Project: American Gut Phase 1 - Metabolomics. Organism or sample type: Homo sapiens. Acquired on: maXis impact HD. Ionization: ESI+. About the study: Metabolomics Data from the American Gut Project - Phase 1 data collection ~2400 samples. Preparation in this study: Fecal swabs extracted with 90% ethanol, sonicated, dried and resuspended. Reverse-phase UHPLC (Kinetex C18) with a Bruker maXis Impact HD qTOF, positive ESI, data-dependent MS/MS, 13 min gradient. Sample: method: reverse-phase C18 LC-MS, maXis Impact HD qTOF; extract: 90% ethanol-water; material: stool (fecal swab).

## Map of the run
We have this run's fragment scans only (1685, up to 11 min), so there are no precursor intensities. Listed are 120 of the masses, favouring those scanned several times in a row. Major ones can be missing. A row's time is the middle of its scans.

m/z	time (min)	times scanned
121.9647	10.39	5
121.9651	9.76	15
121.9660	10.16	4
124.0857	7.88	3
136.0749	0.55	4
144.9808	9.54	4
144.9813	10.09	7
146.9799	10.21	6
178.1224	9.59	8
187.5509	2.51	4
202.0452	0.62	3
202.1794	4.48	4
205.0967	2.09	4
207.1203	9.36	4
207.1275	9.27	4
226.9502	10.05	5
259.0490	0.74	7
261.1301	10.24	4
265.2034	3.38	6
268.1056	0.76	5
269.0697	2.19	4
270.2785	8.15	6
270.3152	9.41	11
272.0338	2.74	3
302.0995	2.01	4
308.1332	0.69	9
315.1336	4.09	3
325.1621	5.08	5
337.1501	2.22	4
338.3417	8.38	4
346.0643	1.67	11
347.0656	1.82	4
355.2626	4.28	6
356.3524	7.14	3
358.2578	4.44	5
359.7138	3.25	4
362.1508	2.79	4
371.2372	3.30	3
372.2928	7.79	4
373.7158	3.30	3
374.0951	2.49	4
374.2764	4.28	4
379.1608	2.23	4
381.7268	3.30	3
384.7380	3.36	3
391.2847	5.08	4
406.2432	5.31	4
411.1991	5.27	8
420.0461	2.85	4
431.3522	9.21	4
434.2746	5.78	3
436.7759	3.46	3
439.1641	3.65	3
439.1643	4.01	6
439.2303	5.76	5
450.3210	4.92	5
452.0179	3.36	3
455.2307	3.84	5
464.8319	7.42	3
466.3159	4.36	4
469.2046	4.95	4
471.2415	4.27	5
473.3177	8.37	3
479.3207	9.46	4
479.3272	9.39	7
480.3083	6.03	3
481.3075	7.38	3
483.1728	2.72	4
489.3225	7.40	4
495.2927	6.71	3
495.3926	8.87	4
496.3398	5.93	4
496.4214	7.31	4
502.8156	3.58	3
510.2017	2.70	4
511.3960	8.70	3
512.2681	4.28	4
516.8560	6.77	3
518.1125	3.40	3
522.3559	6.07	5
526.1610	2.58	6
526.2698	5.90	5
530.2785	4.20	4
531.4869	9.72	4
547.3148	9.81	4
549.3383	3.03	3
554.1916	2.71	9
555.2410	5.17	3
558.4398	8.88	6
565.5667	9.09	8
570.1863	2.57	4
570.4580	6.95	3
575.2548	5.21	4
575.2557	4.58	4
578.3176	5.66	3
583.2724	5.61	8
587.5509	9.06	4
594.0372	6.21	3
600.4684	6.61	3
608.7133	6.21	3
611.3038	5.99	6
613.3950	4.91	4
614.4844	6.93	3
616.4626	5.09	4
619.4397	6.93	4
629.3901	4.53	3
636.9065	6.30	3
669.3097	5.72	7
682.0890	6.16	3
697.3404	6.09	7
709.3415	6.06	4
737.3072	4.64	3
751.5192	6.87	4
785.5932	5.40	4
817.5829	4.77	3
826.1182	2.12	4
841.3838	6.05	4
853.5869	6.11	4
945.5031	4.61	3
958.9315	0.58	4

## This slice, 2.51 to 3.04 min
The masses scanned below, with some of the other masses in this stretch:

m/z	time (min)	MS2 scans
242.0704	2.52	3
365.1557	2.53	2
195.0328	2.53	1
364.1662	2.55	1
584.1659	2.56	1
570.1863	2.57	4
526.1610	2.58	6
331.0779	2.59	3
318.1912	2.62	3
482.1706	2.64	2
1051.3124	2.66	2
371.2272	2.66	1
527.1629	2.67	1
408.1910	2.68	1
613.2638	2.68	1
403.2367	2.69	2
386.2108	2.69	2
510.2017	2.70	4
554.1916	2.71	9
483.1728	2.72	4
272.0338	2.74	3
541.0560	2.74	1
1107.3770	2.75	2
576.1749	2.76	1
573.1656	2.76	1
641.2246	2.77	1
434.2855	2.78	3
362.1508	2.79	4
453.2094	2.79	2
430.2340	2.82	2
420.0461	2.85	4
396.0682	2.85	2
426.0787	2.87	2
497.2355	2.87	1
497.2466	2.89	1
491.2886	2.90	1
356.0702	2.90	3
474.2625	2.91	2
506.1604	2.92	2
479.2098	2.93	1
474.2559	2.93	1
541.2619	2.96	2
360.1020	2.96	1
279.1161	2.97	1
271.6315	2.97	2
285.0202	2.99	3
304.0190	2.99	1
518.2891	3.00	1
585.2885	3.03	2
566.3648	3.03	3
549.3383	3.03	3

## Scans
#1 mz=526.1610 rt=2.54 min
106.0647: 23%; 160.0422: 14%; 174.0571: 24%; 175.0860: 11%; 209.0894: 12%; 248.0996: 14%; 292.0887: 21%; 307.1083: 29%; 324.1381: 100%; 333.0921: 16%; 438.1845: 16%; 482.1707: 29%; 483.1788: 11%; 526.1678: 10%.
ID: Best ion formula, uncertain: C21H28N5O9S+.
Peak formulas, by exact mass:
106.0647 = C7H8N+
160.0422 = C6H10NO2S+
174.0571 = C7H12NO2S+
175.0860 = C10H11N2O+
292.0887 = C8H14N5O7+
307.1083 = C18H15N2O3+
333.0921 = C12H17N2O9+ (loss of C9H11N3S)
438.1845 = C20H28N3O8+ (loss of CN2OS)
482.1707 = C20H28N5O7S+ (loss of CO2)

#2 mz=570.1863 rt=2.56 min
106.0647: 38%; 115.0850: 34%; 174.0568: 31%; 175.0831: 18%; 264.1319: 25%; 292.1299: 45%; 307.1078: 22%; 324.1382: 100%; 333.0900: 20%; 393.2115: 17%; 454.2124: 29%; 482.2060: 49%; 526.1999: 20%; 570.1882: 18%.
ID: Best ion formula, uncertain: C23H32N5O10S+.
Peak formulas, by exact mass:
106.0647 = C7H8N+
175.0831 = C5H11N4O3+
333.0900 = C16H17N2O4S+
393.2115 = C19H29N4O5+ (loss of C4H3NO5S)
454.2124 = C20H32N5O5S+ (loss of C3O5)
482.2060 = C21H32N5O6S+ (loss of C2O4)
570.1882 = precursor

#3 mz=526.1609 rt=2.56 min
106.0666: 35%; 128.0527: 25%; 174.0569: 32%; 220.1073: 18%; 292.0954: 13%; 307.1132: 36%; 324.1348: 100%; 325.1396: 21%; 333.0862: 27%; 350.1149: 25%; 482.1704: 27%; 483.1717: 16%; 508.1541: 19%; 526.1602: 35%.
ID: Best ion formula, uncertain: C21H28N5O9S+.
Peak formulas, by exact mass:
128.0527 = C6H10NS+
220.1073 = C11H14N3O2+
350.1149 = C16H20N3O4S+ (loss of C5H8N2O5)
482.1704 = C20H28N5O7S+ (loss of CO2)
526.1602 = precursor

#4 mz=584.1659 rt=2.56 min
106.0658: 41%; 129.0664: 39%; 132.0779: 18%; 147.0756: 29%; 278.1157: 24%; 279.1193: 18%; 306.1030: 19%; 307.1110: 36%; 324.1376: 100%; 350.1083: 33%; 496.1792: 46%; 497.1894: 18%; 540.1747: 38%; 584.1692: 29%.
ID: Mass differences fit CO2 to 540.1747. Low-mass fragments fit 147.0756 C5H11N2O3+. No formula scored well. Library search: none.

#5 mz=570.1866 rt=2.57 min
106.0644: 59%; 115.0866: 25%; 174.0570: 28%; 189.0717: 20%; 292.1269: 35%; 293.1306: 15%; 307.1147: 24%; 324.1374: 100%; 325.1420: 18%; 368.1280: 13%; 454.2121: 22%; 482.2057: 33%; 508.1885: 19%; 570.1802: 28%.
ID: Best ion formula, uncertain: C23H32N5O10S+.
Peak formulas, by exact mass:
106.0644 = C7H8N+
115.0866 = C5H11N2O+
307.1147 = C20H19OS+
324.1374 = C15H22N3O3S+
454.2121 = C20H32N5O5S+ (loss of C3O5)
482.2057 = C21H32N5O6S+ (loss of C2O4)
570.1802 = precursor

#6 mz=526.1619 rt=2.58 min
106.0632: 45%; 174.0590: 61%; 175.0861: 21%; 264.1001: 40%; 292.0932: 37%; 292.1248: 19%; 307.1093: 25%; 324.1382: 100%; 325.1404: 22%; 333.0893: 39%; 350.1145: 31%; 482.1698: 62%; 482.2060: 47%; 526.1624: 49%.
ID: Best ion formula, uncertain: C21H28N5O9S+.
Peak formulas, by exact mass:
175.0861 = C10H11N2O+
292.0932 = C13H14N3O5+
292.1248 = C9H18N5O6+
333.0893 = C16H17N2O4S+ (loss of C5H11N3O5)
482.1698 = C20H28N5O7S+ (loss of CO2)
526.1624 = precursor

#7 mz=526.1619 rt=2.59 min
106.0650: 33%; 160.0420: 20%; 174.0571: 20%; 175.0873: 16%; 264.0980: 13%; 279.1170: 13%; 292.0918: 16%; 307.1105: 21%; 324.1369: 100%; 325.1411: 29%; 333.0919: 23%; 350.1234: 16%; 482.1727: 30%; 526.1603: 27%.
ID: Best ion formula, uncertain: C21H28N5O9S+.
Peak formulas, by exact mass:
106.0650 = C7H8N+
160.0420 = C6H10NO2S+
264.0980 = C12H14N3O4+
307.1105 = C15H19N2O3S+
324.1369 = C15H22N3O3S+
333.0919 = C12H17N2O9+ (loss of C9H11N3S)
526.1603 = precursor

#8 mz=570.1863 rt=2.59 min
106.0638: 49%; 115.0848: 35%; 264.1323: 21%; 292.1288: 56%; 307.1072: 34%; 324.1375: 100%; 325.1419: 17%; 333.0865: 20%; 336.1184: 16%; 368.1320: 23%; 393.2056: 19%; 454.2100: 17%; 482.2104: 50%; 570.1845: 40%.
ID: Best ion formula, uncertain: C23H32N5O10S+.
Peak formulas, by exact mass:
292.1288 = C14H18N3O4+
324.1375 = C15H22N3O3S+
333.0865 = C11H17N4O6S+
393.2056 = C20H31N3O3S+•
454.2100 = C20H32N5O5S+ (loss of C3O5)
482.2104 = C22H32N3O9+ (loss of CN2OS)
570.1845 = precursor

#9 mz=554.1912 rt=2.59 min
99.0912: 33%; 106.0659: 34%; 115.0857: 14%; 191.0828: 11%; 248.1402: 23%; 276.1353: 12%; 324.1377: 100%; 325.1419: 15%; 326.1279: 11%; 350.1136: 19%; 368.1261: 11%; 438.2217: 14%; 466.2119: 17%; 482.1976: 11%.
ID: Ion C23H32N5O9S+, likely [M+H]+ of C23H31N5O9S; structure open.
Peak formulas, by exact mass:
99.0912 = C5H11N2+
106.0659 = C7H8N+
115.0857 = C5H11N2O+
248.1402 = C15H20O3+•
324.1377 = C15H22N3O3S+
368.1261 = C16H22N3O5S+ (loss of C7H10N2O4)
438.2217 = C21H32N3O7+ (loss of C2N2O2S)
466.2119 = C21H32N5O5S+ (loss of C2O4)
482.1976 = C21H30N4O9+•
Candidates for C23H31N5O9S [M+H]+, with the chance of each:
CCN(CCNC(=O)NC(C(=O)NC(C(=O)O)C1NC(C(=O)O)C(C)(C)S1)c1ccccc1)C(=O)C(=O)O: 0.28
none of these: 0.72

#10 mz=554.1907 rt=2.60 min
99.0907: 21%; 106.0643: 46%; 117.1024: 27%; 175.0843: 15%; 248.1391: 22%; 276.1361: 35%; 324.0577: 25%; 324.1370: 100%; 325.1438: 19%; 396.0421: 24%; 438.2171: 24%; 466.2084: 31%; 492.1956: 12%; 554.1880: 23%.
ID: Ion C23H32N5O9S+, likely [M+H]+ of C23H31N5O9S; structure open. Likely class: Carboxylic acids and derivatives.
Peak formulas, by exact mass:
99.0907 = C5H11N2+
106.0643 = C7H8N+
117.1024 = C5H13N2O+
248.1391 = C13H18N3O2+
276.1361 = C11H22N3O3S+
324.0577 = C11H10N5O7+
324.1370 = C15H22N3O3S+
438.2171 = C20H32N5O4S+ (loss of C3O5)
492.1956 = C23H30N3O9+ (loss of H2N2S)
554.1880 = precursor
Candidates for C23H31N5O9S [M+H]+, with the chance of each:
CCN(CCNC(=O)NC(C(=O)NC(C(=O)O)C1NC(C(=O)O)C(C)(C)S1)c1ccccc1)C(=O)C(=O)O: 0.28
none of these: 0.72

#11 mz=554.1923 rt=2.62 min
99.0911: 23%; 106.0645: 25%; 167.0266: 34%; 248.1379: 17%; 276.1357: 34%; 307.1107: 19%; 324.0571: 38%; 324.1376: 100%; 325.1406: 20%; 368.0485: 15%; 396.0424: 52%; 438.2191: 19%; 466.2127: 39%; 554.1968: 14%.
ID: Ion C23H32N5O9S+, likely [M+H]+ of C23H31N5O9S; structure open.
Peak formulas, by exact mass:
99.0911 = C5H11N2+
106.0645 = C7H8N+
167.0266 = C7H7N2OS+
248.1379 = C13H18N3O2+
307.1107 = C15H19N2O3S+
324.0571 = C11H10N5O7+
324.1376 = C15H22N3O3S+
368.0485 = C9H14N5O9S+ (loss of C14H18)
466.2127 = C21H32N5O5S+ (loss of C2O4)
554.1968 = precursor
Candidates for C23H31N5O9S [M+H]+, with the chance of each:
CCN(CCNC(=O)NC(C(=O)NC(C(=O)O)C1NC(C(=O)O)C(C)(C)S1)c1ccccc1)C(=O)C(=O)O: 0.28
none of these: 0.72

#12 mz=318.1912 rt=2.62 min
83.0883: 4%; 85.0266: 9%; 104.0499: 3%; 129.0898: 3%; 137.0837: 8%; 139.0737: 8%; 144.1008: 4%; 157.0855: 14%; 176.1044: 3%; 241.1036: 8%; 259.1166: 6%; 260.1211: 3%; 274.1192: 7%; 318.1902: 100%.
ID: Tentatively the lipid CAR 8:1;O2 (C15H27NO6, [M+H]+).

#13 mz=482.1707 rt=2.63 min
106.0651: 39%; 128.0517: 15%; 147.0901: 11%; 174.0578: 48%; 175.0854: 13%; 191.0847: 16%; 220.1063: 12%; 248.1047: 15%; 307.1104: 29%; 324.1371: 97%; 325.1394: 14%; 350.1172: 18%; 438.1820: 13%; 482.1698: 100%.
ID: Ion C20H28N5O7S+, likely [M+H]+ of C20H27N5O7S; structure open.
Peak formulas, by exact mass:
106.0651 = C7H8N+
128.0517 = C6H10NS+
174.0578 = C7H12NO2S+
175.0854 = C10H11N2O+
307.1104 = C15H19N2O3S+ (loss of C5H9N3O4)
324.1371 = C15H22N3O3S+ (loss of C5H6N2O4)
350.1172 = C16H20N3O4S+ (loss of C4H8N2O3)
482.1698 = precursor

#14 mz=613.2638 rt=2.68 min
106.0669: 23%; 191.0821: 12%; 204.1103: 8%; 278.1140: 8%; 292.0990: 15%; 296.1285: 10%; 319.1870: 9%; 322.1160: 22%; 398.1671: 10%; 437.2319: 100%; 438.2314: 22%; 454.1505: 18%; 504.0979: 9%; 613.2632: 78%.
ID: Mass differences fit C6H8O6 to 437.2319. No formula scored well. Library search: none.

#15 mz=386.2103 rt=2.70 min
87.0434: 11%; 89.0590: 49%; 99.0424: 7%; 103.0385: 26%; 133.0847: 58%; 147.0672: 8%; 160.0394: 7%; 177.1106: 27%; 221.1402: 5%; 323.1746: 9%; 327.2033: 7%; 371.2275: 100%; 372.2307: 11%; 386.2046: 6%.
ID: Probably not a sample metabolite as such: magnesium adduct ion, MgC13H34N2O9+. This scan alone may not settle the call.

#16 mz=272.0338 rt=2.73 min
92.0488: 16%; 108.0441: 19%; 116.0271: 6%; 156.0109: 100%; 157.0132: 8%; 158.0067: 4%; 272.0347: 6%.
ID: Tentatively sulfamethizole, Cc1nnc(NS(=O)(=O)c2ccc(N)cc2)s1 (C9H10N4O2S2, [M+H]+). What was isolated is the M+1 isotope of that ion.

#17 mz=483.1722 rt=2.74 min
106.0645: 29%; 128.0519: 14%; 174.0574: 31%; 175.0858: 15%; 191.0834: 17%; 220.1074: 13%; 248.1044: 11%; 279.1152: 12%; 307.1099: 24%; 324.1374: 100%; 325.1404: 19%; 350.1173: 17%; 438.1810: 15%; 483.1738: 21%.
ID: Low-mass fragments fit 106.0645 C7H8N+. No formula scored well. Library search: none.

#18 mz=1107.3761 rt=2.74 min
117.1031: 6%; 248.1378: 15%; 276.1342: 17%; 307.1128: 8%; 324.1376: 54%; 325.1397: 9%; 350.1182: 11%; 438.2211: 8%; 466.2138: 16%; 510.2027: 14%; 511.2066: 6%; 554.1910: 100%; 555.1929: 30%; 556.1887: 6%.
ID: Elutes with scan 9, and the two masses fit one molecule, C23H31N5O9S, as [M+H]+ there and [2M+H]+ here. So this ion is probably C46H63N10O18S2+.

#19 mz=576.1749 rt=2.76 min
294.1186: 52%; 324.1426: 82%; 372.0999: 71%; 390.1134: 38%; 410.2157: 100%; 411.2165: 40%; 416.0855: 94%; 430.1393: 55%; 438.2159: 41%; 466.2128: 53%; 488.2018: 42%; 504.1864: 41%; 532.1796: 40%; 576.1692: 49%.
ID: Appears at about the same time as scan 9, and the two masses fit one molecule, C23H31N5O9S, as [M+H]+ there and [M+Na]+ here. That would make the ion C23H31N5NaO9S+.
Peak formulas, by exact mass:
410.2157 = C20H29N5NaO3+ (loss of C3H2O6S)
504.1864 = C21H31N5NaO6S+ (loss of C2O3)
576.1692 = precursor

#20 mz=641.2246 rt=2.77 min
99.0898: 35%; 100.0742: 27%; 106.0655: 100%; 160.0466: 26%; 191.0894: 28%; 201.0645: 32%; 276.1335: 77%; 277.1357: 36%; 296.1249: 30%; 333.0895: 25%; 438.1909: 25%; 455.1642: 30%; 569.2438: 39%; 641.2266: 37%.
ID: Low-mass fragments fit 106.0655 C7H8N+. No formula scored well. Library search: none.

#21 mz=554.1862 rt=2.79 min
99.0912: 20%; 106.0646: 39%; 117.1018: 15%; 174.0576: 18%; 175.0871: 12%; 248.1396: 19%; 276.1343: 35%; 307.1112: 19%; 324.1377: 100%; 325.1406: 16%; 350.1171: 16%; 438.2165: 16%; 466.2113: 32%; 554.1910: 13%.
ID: Low-mass fragments fit 117.1018 C5H13N2O+, 106.0646 C7H8N+, 99.0912 C5H11N2+. No formula scored well. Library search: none.

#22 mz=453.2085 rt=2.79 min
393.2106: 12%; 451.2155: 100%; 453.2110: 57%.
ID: Best ion formula, uncertain: C18H38KO10+. This ion alone may not settle the call. Some main peaks are unassigned, so the spectrum may be mixed.

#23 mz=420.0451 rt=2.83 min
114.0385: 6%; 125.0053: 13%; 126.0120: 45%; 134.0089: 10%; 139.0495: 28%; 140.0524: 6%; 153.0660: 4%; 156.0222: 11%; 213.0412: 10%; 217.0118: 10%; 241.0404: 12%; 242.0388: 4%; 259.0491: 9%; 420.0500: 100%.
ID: Low-mass fragments fit 139.0495 C6H7N2O2+. Formula candidates: C15H19ClN3O5S2+, score 0.14. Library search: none.

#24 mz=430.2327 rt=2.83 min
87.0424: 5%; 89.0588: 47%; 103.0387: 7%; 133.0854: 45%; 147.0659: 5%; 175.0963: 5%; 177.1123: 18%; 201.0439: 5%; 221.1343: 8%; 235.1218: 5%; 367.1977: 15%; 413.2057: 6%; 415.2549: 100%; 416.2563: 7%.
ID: Low-mass fragments fit 103.0387 C4H7O3+, 89.0588 C4H9O2+. No formula scored well. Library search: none.

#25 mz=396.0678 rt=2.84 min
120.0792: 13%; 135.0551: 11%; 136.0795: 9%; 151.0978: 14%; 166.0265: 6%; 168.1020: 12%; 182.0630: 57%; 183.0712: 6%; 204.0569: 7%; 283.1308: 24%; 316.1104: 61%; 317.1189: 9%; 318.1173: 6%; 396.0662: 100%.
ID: Ion C16H18N3O5S2+, likely [M+H]+ of C16H17N3O5S2; structure open. This scan alone may not settle the call.
Peak formulas, by exact mass:
135.0551 = C7H7N2O+
168.1020 = C9H14NO2+
182.0630 = C9H12NOS+
283.1308 = C16H17N3O2+•
316.1104 = C16H18N3O2S+ (loss of SO3)
396.0662 = precursor
Candidates for C16H17N3O5S2 [M+H]+, with the chance of each:
COc1c(C)cnc(CSc2nc3ccc(OS(=O)(=O)O)cc3[nH]2)c1C (in silico): 0.20
none of these: 0.80

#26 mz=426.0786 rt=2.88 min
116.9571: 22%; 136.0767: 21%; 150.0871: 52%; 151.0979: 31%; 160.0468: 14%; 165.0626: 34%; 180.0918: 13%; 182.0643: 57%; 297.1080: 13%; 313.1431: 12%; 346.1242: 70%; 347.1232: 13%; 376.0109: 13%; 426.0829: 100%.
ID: No formula scored well. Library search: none.

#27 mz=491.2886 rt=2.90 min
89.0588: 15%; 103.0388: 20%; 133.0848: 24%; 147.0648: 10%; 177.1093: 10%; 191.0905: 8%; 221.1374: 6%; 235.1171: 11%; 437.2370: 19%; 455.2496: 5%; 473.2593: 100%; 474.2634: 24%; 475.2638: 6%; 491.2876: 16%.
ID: Low-mass fragments fit 103.0388 C4H7O3+, 89.0588 C4H9O2+. No formula scored well. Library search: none.

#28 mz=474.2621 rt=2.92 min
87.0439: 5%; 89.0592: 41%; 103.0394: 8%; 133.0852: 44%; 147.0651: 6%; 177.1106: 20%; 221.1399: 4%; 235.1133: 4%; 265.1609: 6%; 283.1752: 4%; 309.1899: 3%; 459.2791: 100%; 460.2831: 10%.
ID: Low-mass fragments fit 103.0394 C4H7O3+, 89.0592 C4H9O2+, 87.0439 C4H7O2+. No formula scored well. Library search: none.

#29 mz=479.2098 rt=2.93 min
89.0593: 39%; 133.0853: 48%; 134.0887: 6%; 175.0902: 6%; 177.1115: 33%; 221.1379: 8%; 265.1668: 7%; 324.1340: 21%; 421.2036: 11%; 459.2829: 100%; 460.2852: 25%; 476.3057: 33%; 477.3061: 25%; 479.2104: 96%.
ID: Best ion formula, uncertain: C19H36NaO12+.

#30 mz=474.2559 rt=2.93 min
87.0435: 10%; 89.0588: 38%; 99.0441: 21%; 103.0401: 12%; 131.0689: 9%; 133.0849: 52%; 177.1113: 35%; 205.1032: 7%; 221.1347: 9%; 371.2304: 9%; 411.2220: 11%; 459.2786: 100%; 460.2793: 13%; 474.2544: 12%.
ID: Low-mass fragments fit 99.0441 C5H7O2+, 89.0588 C4H9O2+, 87.0435 C4H7O2+. No formula scored well. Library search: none.

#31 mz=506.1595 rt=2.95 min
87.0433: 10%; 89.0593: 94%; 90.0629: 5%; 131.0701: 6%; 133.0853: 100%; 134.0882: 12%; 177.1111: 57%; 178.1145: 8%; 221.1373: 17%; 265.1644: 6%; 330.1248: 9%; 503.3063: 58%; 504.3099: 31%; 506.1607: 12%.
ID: Low-mass fragments fit 131.0701 C6H11O3+, 89.0593 C4H9O2+, 87.0433 C4H7O2+. No formula scored well. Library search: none.

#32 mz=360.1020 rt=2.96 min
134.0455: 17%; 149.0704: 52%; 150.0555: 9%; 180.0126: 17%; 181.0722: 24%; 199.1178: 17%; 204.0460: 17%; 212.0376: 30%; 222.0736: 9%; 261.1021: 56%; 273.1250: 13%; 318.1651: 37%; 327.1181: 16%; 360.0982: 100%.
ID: No formula scored well. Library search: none.

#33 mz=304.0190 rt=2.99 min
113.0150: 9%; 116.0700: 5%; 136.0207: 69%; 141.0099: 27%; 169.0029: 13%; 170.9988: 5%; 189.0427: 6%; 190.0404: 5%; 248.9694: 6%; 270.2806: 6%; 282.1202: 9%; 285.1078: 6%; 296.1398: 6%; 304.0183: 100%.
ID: Ion C15H11ClNO2S+, likely [M+H]+ of C15H10ClNO2S; structure open.
Peak formulas, by exact mass:
113.0150 = C6H6Cl+ (loss of C9H5NO2S)
136.0207 = C7H6NS+ (loss of C8H5ClO2)
141.0099 = C7H6ClO+ (loss of C8H5NOS)
304.0183 = precursor

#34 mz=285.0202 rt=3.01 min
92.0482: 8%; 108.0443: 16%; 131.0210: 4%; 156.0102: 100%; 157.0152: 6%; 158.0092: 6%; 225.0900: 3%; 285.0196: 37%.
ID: Tentatively Sulfachloropyridazine, Nc1ccc(S(=O)(=O)Nc2ccc(Cl)nn2)cc1 (C10H9ClN4O2S, [M+H]+). Likely class: Benzene and substituted derivatives. This scan alone may not settle the call.
Peak formulas, by exact mass:
108.0443 = C6H6NO+ (loss of C4H4ClN3OS)
156.0102 = C6H6NO2S+ (loss of C4H4ClN3)
285.0196 = precursor
Candidates for C10H9ClN4O2S [M+H]+, with the chance of each:
Sulfachloropyridazine, Nc1ccc(S(=O)(=O)Nc2ccc(Cl)nn2)cc1: 0.52
Sulfaclozine, Nc1ccc(S(=O)(=O)Nc2cncc(Cl)n2)cc1: 0.21
none of these: 0.27

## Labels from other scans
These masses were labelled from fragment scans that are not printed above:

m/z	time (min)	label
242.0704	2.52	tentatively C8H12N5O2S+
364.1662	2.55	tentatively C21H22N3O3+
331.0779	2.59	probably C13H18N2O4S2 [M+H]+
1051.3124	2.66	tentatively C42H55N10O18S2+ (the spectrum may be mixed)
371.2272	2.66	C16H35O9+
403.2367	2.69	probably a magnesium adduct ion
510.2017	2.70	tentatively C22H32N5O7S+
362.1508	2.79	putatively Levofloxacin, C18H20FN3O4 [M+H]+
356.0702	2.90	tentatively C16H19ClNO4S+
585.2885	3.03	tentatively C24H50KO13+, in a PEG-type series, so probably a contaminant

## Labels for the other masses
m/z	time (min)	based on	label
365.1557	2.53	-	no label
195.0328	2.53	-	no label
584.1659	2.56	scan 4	no label
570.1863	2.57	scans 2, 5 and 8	tentatively C23H32N5O10S+
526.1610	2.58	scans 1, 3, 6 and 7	tentatively C21H28N5O9S+
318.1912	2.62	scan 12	tentatively CAR 8:1;O2, C15H27NO6 [M+H]+
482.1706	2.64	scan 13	probably C20H27N5O7S [M+H]+
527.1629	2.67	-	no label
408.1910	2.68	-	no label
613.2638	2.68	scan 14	no label
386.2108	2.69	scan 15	probably a magnesium adduct ion
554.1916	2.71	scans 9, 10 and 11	probably C23H31N5O9S [M+H]+
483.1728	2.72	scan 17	no label
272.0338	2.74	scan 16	perhaps an isotope peak of C9H11N4O2S2+
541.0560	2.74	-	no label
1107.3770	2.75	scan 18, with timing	probably [2M+H]+ of the molecule that gives 554.1916 (C23H31N5O9S)
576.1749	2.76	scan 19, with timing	probably [M+Na]+ of the molecule that gives 554.1916 (C23H31N5O9S)
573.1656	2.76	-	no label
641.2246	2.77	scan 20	no label
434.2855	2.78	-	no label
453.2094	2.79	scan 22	tentatively C18H38KO10+ (the spectrum may be mixed), in a PEG-type series, so probably a contaminant
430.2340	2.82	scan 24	no label
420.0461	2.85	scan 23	no label
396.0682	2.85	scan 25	probably C16H17N3O5S2 [M+H]+
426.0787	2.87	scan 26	no label
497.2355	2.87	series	probably an ethoxylated polymer, in a series with steps of C2H4O
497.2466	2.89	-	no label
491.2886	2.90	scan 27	no label
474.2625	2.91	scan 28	no label
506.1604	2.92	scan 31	no label
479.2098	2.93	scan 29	tentatively C19H36NaO12+
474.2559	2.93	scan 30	no label
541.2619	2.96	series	probably an ethoxylated polymer, in a series with steps of C2H4O
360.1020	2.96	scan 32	no label
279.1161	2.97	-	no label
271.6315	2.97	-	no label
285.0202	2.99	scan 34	tentatively Sulfachloropyridazine, C10H9ClN4O2S [M+H]+, often an added standard
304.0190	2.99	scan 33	probably C15H10ClNO2S [M+H]+
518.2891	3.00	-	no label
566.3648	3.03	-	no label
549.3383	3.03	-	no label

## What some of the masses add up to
- At 2.71 min, 3 masses probably come from one molecule, C23H31N5O9S: 554.1916 [M+H]+, 576.1749 [M+Na]+ and 1107.3770 [2M+H]+.